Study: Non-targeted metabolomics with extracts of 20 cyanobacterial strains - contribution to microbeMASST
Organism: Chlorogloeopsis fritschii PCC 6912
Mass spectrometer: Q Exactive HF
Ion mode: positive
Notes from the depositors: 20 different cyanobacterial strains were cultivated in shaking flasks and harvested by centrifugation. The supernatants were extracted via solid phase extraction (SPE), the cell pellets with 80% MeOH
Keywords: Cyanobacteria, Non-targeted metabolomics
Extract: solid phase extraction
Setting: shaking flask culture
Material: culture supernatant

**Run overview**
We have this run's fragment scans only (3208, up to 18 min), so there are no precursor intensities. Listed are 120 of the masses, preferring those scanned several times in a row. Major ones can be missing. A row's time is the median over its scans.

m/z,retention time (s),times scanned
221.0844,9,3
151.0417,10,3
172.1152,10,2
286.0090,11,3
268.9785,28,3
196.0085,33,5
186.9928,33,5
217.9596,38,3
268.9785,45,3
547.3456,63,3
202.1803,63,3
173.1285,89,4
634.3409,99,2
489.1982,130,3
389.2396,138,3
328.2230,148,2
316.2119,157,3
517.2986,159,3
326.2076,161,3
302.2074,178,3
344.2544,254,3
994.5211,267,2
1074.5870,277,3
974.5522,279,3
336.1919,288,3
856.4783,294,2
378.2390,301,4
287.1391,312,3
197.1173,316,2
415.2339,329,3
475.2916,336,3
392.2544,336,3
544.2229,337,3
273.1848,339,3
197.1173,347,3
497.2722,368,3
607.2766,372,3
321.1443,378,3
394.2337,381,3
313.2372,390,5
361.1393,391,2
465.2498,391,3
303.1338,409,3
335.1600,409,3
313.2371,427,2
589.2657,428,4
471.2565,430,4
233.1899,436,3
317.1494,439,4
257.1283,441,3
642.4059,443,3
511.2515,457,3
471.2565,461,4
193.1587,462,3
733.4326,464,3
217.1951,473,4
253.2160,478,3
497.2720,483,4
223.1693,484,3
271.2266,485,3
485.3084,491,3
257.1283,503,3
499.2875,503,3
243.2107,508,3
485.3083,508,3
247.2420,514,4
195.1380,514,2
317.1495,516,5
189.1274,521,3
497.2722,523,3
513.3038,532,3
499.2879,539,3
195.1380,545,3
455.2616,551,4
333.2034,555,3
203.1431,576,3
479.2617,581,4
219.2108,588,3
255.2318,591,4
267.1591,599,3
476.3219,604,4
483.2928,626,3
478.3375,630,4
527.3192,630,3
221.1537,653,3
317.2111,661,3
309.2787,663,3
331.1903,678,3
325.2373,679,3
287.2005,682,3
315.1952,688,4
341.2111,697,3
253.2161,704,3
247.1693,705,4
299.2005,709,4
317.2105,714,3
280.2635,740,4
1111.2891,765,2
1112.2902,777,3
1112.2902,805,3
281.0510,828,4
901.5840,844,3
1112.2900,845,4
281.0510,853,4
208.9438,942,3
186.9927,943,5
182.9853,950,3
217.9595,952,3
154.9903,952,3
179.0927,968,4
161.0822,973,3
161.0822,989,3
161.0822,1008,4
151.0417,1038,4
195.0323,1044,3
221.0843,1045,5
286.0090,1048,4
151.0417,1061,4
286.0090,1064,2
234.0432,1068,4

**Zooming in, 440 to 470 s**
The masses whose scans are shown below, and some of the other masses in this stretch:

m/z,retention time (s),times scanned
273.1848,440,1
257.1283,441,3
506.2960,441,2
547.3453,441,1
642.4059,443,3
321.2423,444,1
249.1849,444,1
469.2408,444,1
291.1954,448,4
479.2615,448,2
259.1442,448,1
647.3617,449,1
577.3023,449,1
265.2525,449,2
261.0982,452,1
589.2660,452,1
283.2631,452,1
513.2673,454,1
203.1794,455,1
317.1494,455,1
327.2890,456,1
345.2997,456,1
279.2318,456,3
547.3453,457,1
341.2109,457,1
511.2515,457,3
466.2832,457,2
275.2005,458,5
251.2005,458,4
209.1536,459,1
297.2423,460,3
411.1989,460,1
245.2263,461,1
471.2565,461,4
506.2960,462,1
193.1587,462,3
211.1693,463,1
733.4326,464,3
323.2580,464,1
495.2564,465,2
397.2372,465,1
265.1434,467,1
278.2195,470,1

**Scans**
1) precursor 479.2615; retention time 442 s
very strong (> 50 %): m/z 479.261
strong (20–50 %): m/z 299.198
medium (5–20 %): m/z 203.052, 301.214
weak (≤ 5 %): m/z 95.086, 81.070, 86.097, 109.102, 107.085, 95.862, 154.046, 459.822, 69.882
Ion formula probably C24H40NaO8+.
Peak formulas, by exact mass: 479.261 C24H40NaO8+ precursor; 301.214 C18H30NaO2+; 299.198 C18H28NaO2+; 109.102 C8H13+; 107.085 C8H11+; 95.086 C7H11+; 81.070 C6H9+

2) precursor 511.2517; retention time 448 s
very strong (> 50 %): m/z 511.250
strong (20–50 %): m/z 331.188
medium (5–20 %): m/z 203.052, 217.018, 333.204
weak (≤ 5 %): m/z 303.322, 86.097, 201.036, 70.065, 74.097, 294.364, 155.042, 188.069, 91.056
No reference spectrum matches. No formula scored well. Small ions: 86.097 C5H12N+, 74.097 C4H12N+, 70.065 C4H8N+.

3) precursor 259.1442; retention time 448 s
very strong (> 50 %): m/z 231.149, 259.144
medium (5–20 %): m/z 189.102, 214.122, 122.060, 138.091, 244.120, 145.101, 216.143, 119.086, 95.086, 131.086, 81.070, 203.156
Likely formula C15H18N2O2 ([M+H]+, ion C15H19N2O2+).
Peak formulas, by exact mass: 259.144 C15H19N2O2+ precursor; 231.149 C14H19N2O+ (loss of CO); 214.122 C14H16NO+ (loss of CH3NO); 189.102 C11H13N2O+ (loss of C4H6O); 145.101 C11H13+; 138.091 C8H12NO+; 131.086 C10H11+; 122.060 C7H8NO+; 119.086 C9H11+; 95.086 C7H11+; 81.070 C6H9+

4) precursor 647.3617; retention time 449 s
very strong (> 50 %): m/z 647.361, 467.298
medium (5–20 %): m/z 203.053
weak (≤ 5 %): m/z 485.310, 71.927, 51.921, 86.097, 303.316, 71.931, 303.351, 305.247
Likely formula C30H56O13 ([M+Na]+, ion C30H56NaO13+).
Peak formulas, by exact mass: 647.361 C30H56NaO13+ precursor; 485.310 C24H46NaO8+; 467.298 C24H44NaO7+; 203.053 C6H12NaO6+
Chance of each structure for C30H56O13 [M+Na]+: 6% CCCCCCC(O)CCCCCCCCCCC(=O)OCC1(OC2OC(CO)C(O)C(O)C2O)OC(CO)C(O)C1O; 4% CCCCCCCCCCCCCCCCC(C(=O)O)C1(OC2(CO)OC(CO)C(O)C2O)OC(CO)C(O)C(O)C1O; 90% none of these

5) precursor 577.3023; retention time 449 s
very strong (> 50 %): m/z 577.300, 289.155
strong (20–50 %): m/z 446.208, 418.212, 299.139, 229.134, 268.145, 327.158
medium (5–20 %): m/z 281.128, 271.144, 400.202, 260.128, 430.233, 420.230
The ion at 289.155 would be the monomer if this is a proton-bound dimer. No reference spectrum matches. No formula scored well.

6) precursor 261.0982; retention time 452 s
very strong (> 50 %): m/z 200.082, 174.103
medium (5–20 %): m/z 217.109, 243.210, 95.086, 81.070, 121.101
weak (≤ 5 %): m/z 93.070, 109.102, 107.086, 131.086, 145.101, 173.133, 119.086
Likely formula C12H12N4O3 ([M+H]+, ion C12H13N4O3+).
Peak formulas, by exact mass: 217.109 C11H13N4O+ (loss of CO2); 200.082 C11H10N3O+ (loss of CH3NO2); 174.103 C10H12N3+ (loss of C2HNO3); 121.101 C9H13+; 93.070 C7H9+; 81.070 C6H9+

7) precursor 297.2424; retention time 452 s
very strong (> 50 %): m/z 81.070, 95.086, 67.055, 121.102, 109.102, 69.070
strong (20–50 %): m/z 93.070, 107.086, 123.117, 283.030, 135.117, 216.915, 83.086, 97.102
Tentatively the lipid FA 18:1;O2 (C18H34O4, [M+H-H2O]+).
Peak formulas, by exact mass: 135.117 C10H15+; 123.117 C9H15+; 121.102 C9H13+; 109.102 C8H13+; 107.086 C8H11+; 97.102 C7H13+; 95.086 C7H11+; 93.070 C7H9+; 83.086 C6H11+; 81.070 C6H9+; 69.070 C5H9+; 67.055 C5H7+

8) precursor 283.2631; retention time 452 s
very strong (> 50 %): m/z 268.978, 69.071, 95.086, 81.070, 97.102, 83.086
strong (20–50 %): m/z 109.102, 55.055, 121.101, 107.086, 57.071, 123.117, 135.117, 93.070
Ion formula C18H35O2+; adduct and structure open.
Peak formulas, by exact mass: 135.117 C10H15+; 123.117 C9H15+; 121.101 C9H13+; 109.102 C8H13+; 107.086 C8H11+; 97.102 C7H13+; 95.086 C7H11+; 93.070 C7H9+; 83.086 C6H11+; 81.070 C6H9+; 69.071 C5H9+; 57.071 C4H9+; 55.055 C4H7+

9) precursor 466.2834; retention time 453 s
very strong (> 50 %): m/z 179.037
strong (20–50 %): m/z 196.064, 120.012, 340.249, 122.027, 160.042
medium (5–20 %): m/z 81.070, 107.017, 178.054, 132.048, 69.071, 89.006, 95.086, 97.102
Likely formula C22H43NO7S ([M+H]+, ion C22H44NO7S+).
Peak formulas, by exact mass: 340.249 C19H34NO4+; 196.064 C6H14NO4S+; 179.037 C6H11O4S+; 178.054 C6H12NO3S+; 160.042 C6H10NO2S+; 132.048 C5H10NOS+; 122.027 C3H8NO2S+; 120.012 C3H6NO2S+; 107.017 C3H7O2S+; 97.102 C7H13+; 95.086 C7H11+; 89.006 C3H5OS+; 81.070 C6H9+; 69.071 C5H9+

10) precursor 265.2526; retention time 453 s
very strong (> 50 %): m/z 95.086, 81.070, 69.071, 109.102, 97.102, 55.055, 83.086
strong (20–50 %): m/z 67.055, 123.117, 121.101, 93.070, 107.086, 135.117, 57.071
[M+H-H2O]+ of FA 18:1, C18H34O2; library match, given at the level the spectrum supports. The chain is known only by its carbons and double bonds.
Peak formulas, by exact mass: 135.117 C10H15+; 123.117 C9H15+; 121.101 C9H13+; 109.102 C8H13+; 107.086 C8H11+; 97.102 C7H13+; 95.086 C7H11+; 93.070 C7H9+; 83.086 C6H11+; 81.070 C6H9+; 69.071 C5H9+; 67.055 C5H7+; 57.071 C4H9+; 55.055 C4H7+

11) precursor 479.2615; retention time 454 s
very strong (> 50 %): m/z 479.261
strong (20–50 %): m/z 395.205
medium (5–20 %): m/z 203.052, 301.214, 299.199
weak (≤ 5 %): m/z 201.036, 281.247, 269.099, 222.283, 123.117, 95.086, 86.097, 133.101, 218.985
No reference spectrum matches. No formula scored well. Neutral losses: C6H12O6 to 299.199. Small ions: 133.101 C10H13+, 123.117 C9H15+, 95.086 C7H11+, 86.097 C5H12N+.

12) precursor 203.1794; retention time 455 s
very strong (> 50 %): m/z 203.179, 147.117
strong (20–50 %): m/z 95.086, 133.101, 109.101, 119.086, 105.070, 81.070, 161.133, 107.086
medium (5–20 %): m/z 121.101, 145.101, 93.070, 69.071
Ion formula C15H23+; adduct and structure open.
Peak formulas, by exact mass: 203.179 C15H23+ precursor; 161.133 C12H17+ (loss of C3H6); 147.117 C11H15+ (loss of C4H8); 145.101 C11H13+ (loss of C4H10); 133.101 C10H13+ (loss of C5H10); 121.101 C9H13+ (loss of C6H10); 119.086 C9H11+ (loss of C6H12); 109.101 C8H13+ (loss of C7H10); 107.086 C8H11+ (loss of C7H12); 105.070 C8H9+ (loss of C7H14); 95.086 C7H11+; 93.070 C7H9+; 81.070 C6H9+; 69.071 C5H9+

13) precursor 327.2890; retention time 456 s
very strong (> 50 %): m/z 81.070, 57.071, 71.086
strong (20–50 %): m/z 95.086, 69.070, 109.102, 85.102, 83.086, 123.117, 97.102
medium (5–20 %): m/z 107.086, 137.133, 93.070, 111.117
Likely formula C20H38O3 ([M+H]+, ion C20H39O3+).
Peak formulas, by exact mass: 137.133 C10H17+; 123.117 C9H15+; 111.117 C8H15+; 109.102 C8H13+; 107.086 C8H11+; 97.102 C7H13+; 95.086 C7H11+; 93.070 C7H9+; 85.102 C6H13+; 83.086 C6H11+; 81.070 C6H9+; 71.086 C5H11+; 69.070 C5H9+; 57.071 C4H9+
Chance of each structure for C20H38O3 [M+H]+: 15% ethyl 8-(3-octyloxiran-2-yl)octanoate, CCCCCCCCC1OC1CCCCCCCC(=O)OCC; 85% none of these

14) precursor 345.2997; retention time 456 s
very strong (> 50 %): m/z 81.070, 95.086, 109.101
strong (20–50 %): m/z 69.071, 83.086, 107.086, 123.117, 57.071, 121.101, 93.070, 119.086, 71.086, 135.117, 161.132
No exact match. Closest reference: MG 16:1 ([M+H]+ 329.2686), shifted by +16.0313 (+CH4). Formula C20H40O4, [M+H]+. The link is tentative.
Peak formulas, by exact mass: 161.132 C12H17+; 135.117 C10H15+; 123.117 C9H15+; 121.101 C9H13+; 119.086 C9H11+; 109.101 C8H13+; 107.086 C8H11+; 95.086 C7H11+; 93.070 C7H9+; 83.086 C6H11+; 81.070 C6H9+; 71.086 C5H11+; 69.071 C5H9+; 57.071 C4H9+

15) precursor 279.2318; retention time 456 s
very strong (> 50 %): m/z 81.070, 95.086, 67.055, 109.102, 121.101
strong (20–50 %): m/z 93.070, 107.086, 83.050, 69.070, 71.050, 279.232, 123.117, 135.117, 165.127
Ion formula C18H31O2+; adduct and structure open. Likely class: Fatty Acyls.
Peak formulas, by exact mass: 279.232 C18H31O2+ precursor; 165.127 C11H17O+; 135.117 C10H15+; 123.117 C9H15+; 121.101 C9H13+; 109.102 C8H13+; 107.086 C8H11+; 95.086 C7H11+; 93.070 C7H9+; 83.050 C5H7O+; 81.070 C6H9+; 71.050 C4H7O+; 69.070 C5H9+; 67.055 C5H7+

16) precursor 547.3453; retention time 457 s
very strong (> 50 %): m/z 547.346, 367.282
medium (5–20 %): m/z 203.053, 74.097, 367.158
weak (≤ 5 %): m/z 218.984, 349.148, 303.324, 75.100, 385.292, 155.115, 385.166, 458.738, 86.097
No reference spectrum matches. No formula scored well. Neutral losses: C6H12O6 to 367.282. Small ions: 74.097 C4H12N+.

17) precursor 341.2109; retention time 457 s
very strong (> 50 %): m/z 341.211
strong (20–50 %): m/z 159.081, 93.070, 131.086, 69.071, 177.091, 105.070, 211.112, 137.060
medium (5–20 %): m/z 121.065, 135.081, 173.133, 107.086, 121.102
Ion formula C22H29O3+; adduct and structure open.
Peak formulas, by exact mass: 341.211 C22H29O3+ precursor; 211.112 C15H15O+; 177.091 C11H13O2+; 173.133 C13H17+; 159.081 C11H11O+; 137.060 C8H9O2+; 135.081 C9H11O+; 131.086 C10H11+; 121.102 C9H13+; 121.065 C8H9O+; 107.086 C8H11+; 105.070 C8H9+; 93.070 C7H9+; 69.071 C5H9+

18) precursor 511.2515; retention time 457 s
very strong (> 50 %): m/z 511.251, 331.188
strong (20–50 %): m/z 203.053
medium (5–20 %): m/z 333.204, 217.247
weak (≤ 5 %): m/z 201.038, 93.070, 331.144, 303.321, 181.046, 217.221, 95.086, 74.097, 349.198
Likely formula C24H40O10 ([M+Na]+, ion C24H40NaO10+).
Peak formulas, by exact mass: 511.251 C24H40NaO10+ precursor; 333.204 C18H30NaO4+; 331.188 C18H28NaO4+; 203.053 C6H12NaO6+; 201.038 C6H10NaO6+; 93.070 C7H9+

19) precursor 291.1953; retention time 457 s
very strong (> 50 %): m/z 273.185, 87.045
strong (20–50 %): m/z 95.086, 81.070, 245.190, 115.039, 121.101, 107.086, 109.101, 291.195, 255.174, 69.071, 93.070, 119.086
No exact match. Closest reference: FA 18:2;O3 ([M+H-2H2O]+ 293.2111), shifted by -2.0157 (-H2). Ion formula C18H27O3+. The link is tentative.
Peak formulas, by exact mass: 291.195 C18H27O3+ precursor; 273.185 C18H25O2+ (loss of H2O); 255.174 C18H23O+ (loss of 2 H2O); 245.190 C17H25O+ (loss of CH2O2); 121.101 C9H13+; 119.086 C9H11+; 109.101 C8H13+; 107.086 C8H11+; 95.086 C7H11+; 93.070 C7H9+; 81.070 C6H9+; 69.071 C5H9+

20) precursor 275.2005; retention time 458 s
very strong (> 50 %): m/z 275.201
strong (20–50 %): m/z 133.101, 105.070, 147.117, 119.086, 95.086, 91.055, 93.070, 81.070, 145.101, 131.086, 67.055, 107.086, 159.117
Ion formula C18H27O2+; adduct and structure open.
Peak formulas, by exact mass: 275.201 C18H27O2+ precursor; 159.117 C12H15+; 147.117 C11H15+; 145.101 C11H13+; 133.101 C10H13+; 131.086 C10H11+; 119.086 C9H11+; 107.086 C8H11+; 105.070 C8H9+; 95.086 C7H11+; 93.070 C7H9+; 91.055 C7H7+; 81.070 C6H9+; 67.055 C5H7+

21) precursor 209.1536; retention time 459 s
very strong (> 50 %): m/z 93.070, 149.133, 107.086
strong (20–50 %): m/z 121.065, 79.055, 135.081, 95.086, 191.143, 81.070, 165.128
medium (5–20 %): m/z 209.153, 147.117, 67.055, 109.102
Ion formula C13H21O2+; adduct and structure open.
Peak formulas, by exact mass: 209.153 C13H21O2+ precursor; 191.143 C13H19O+ (loss of H2O); 165.128 C11H17O+ (loss of C2H4O); 149.133 C11H17+ (loss of C2H4O2); 147.117 C11H15+ (loss of C2H6O2); 135.081 C9H11O+ (loss of C4H10O); 121.065 C8H9O+ (loss of C5H12O); 109.102 C8H13+; 107.086 C8H11+; 95.086 C7H11+; 93.070 C7H9+; 81.070 C6H9+; 79.055 C6H7+; 67.055 C5H7+

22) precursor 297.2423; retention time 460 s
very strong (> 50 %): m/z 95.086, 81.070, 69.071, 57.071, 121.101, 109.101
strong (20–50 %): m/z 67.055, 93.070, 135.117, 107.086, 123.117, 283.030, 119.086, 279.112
Tentatively the lipid FA 18:1;O2 (C18H34O4, [M+H-H2O]+).
Peak formulas, by exact mass: 135.117 C10H15+; 123.117 C9H15+; 121.101 C9H13+; 119.086 C9H11+; 109.101 C8H13+; 107.086 C8H11+; 95.086 C7H11+; 93.070 C7H9+; 81.070 C6H9+; 69.071 C5H9+; 67.055 C5H7+; 57.071 C4H9+

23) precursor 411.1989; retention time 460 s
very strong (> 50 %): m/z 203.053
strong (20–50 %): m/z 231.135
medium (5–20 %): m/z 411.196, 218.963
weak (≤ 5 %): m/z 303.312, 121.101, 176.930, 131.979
Ion formula probably C19H32NaO8+.
Peak formulas, by exact mass: 411.196 C19H32NaO8+ precursor; 231.135 C13H20NaO2+; 203.053 C6H12NaO6+; 121.101 C9H13+
Chance of each structure for C19H32O8 [M+Na]+: 17% Rehmaionoside C, CC(=O)C=CC1(O)C(C)(C)CCCC1(C)OC1OC(CO)C(O)C(O)C1O; 8% CC(=O)CCC1=C(C)C(OC2OC(CO)C(O)C(O)C2O)C(O)CC1(C)C; 5% CC1=CC(O)C(O)C(C)(C)C1C=CC(C)OC1OC(CO)C(O)C(O)C1O; 70% none of these

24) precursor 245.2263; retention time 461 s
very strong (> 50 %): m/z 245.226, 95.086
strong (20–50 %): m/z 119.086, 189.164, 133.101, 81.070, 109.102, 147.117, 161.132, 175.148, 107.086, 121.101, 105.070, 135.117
Formula only (level 4): ion C18H29+; adduct uncertain.
Peak formulas, by exact mass: 245.226 C18H29+ precursor; 189.164 C14H21+ (loss of C4H8); 175.148 C13H19+ (loss of C5H10); 161.132 C12H17+ (loss of C6H12); 147.117 C11H15+ (loss of C7H14); 135.117 C10H15+; 133.101 C10H13+; 121.101 C9H13+; 119.086 C9H11+; 109.102 C8H13+; 107.086 C8H11+; 105.070 C8H9+; 95.086 C7H11+; 81.070 C6H9+

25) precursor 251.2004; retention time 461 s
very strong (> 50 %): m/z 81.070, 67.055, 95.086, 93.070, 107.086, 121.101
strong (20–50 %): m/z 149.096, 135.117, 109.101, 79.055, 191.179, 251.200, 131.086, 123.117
Ion formula C16H27O2+; adduct and structure open.
Peak formulas, by exact mass: 251.200 C16H27O2+ precursor; 191.179 C14H23+ (loss of C2H4O2); 149.096 C10H13O+; 135.117 C10H15+; 131.086 C10H11+; 123.117 C9H15+; 121.101 C9H13+; 109.101 C8H13+; 107.086 C8H11+; 95.086 C7H11+; 93.070 C7H9+; 81.070 C6H9+; 79.055 C6H7+; 67.055 C5H7+

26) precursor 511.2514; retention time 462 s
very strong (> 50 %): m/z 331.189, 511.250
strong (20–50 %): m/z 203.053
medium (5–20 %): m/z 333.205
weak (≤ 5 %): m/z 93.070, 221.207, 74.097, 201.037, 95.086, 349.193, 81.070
Likely formula C24H40O10 ([M+Na]+, ion C24H40NaO10+).
Peak formulas, by exact mass: 511.250 C24H40NaO10+ precursor; 333.205 C18H30NaO4+; 331.189 C18H28NaO4+; 203.053 C6H12NaO6+

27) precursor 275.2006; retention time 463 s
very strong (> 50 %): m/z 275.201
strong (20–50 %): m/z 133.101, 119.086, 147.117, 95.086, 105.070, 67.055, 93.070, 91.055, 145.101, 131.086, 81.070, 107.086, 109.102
Ion formula C18H27O2+; adduct and structure open.
Peak formulas, by exact mass: 275.201 C18H27O2+ precursor; 147.117 C11H15+; 145.101 C11H13+; 133.101 C10H13+; 131.086 C10H11+; 119.086 C9H11+; 109.102 C8H13+; 107.086 C8H11+; 105.070 C8H9+; 95.086 C7H11+; 93.070 C7H9+; 91.055 C7H7+; 81.070 C6H9+; 67.055 C5H7+

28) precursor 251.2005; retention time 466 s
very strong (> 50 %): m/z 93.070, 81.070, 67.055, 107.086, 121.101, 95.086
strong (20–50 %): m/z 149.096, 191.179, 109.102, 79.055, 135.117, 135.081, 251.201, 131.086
Ion formula C16H27O2+; adduct and structure open.
Peak formulas, by exact mass: 251.201 C16H27O2+ precursor; 191.179 C14H23+ (loss of C2H4O2); 149.096 C10H13O+; 135.117 C10H15+; 135.081 C9H11O+; 131.086 C10H11+; 121.101 C9H13+; 109.102 C8H13+; 107.086 C8H11+; 95.086 C7H11+; 93.070 C7H9+; 81.070 C6H9+; 79.055 C6H7+; 67.055 C5H7+

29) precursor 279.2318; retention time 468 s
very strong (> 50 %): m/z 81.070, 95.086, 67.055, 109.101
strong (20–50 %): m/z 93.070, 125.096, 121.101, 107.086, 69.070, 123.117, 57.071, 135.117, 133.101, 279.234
Ion formula C18H31O2+; adduct and structure open.
Peak formulas, by exact mass: 279.234 C18H31O2+ precursor; 135.117 C10H15+; 133.101 C10H13+; 125.096 C8H13O+; 123.117 C9H15+; 121.101 C9H13+; 109.101 C8H13+; 107.086 C8H11+; 95.086 C7H11+; 93.070 C7H9+; 81.070 C6H9+; 69.070 C5H9+; 67.055 C5H7+; 57.071 C4H9+

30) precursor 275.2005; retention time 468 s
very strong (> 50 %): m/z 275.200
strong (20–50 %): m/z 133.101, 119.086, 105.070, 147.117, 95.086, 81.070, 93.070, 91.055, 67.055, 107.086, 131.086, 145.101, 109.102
Ion formula C18H27O2+; adduct and structure open.
Peak formulas, by exact mass: 275.200 C18H27O2+ precursor; 147.117 C11H15+; 145.101 C11H13+; 133.101 C10H13+; 131.086 C10H11+; 119.086 C9H11+; 109.102 C8H13+; 107.086 C8H11+; 105.070 C8H9+; 95.086 C7H11+; 93.070 C7H9+; 91.055 C7H7+; 81.070 C6H9+; 67.055 C5H7+

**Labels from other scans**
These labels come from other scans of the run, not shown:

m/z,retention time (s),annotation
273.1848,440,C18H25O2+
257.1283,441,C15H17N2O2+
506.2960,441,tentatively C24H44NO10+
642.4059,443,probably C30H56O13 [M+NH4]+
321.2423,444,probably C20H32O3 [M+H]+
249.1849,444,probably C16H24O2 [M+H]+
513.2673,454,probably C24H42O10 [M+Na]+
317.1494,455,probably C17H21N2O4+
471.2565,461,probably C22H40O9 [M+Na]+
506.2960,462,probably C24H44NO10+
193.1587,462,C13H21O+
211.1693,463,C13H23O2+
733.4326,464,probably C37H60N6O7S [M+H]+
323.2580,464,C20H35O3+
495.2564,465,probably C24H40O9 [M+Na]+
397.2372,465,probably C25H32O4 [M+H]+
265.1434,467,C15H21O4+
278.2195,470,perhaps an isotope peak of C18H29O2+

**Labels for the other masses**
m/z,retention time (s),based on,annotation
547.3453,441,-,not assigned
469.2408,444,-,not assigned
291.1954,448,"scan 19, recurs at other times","C18H27O3+ (perhaps background, or a peak's tail)"
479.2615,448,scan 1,tentatively C24H40NaO8+
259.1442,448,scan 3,probably C15H18N2O2 [M+H]+
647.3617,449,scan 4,probably C30H56O13 [M+Na]+
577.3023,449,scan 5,not assigned
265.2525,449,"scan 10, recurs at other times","putatively FA 18:1, C18H34O2 [M+H-H2O]+ (perhaps background, or a peak's tail)"
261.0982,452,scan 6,probably C12H12N4O3 [M+H]+
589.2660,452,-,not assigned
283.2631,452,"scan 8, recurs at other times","C18H35O2+ (perhaps background, or a peak's tail)"
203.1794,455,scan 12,C15H23+
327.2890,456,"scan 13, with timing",probably [M+H-H2O]+ of the molecule that gives 345.2997 (C20H40O4)
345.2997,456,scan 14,probably C20H40O4 [M+H]+
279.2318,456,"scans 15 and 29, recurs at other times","C18H31O2+ (perhaps background, or a peak's tail)"
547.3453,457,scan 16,not assigned
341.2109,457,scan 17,C22H29O3+
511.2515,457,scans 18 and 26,probably C24H40O10 [M+Na]+
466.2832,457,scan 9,probably C22H43NO7S [M+H]+
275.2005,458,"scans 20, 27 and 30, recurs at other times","C18H27O2+ (perhaps background, or a peak's tail)"
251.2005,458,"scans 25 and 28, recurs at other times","C16H27O2+ (perhaps background, or a peak's tail)"
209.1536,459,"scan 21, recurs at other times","C13H21O2+ (perhaps background, or a peak's tail)"
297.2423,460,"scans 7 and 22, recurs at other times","tentatively FA 18:1;O2, C18H34O4 [M+H-H2O]+ (perhaps background, or a peak's tail)"
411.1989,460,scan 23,tentatively C19H32NaO8+
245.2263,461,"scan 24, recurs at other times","C18H29+ (perhaps background, or a peak's tail)"

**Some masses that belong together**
- At 456 s, 2 masses probably come from one molecule, C20H40O4: 345.2997 [M+H]+ and 327.2890 [M+H-H2O]+.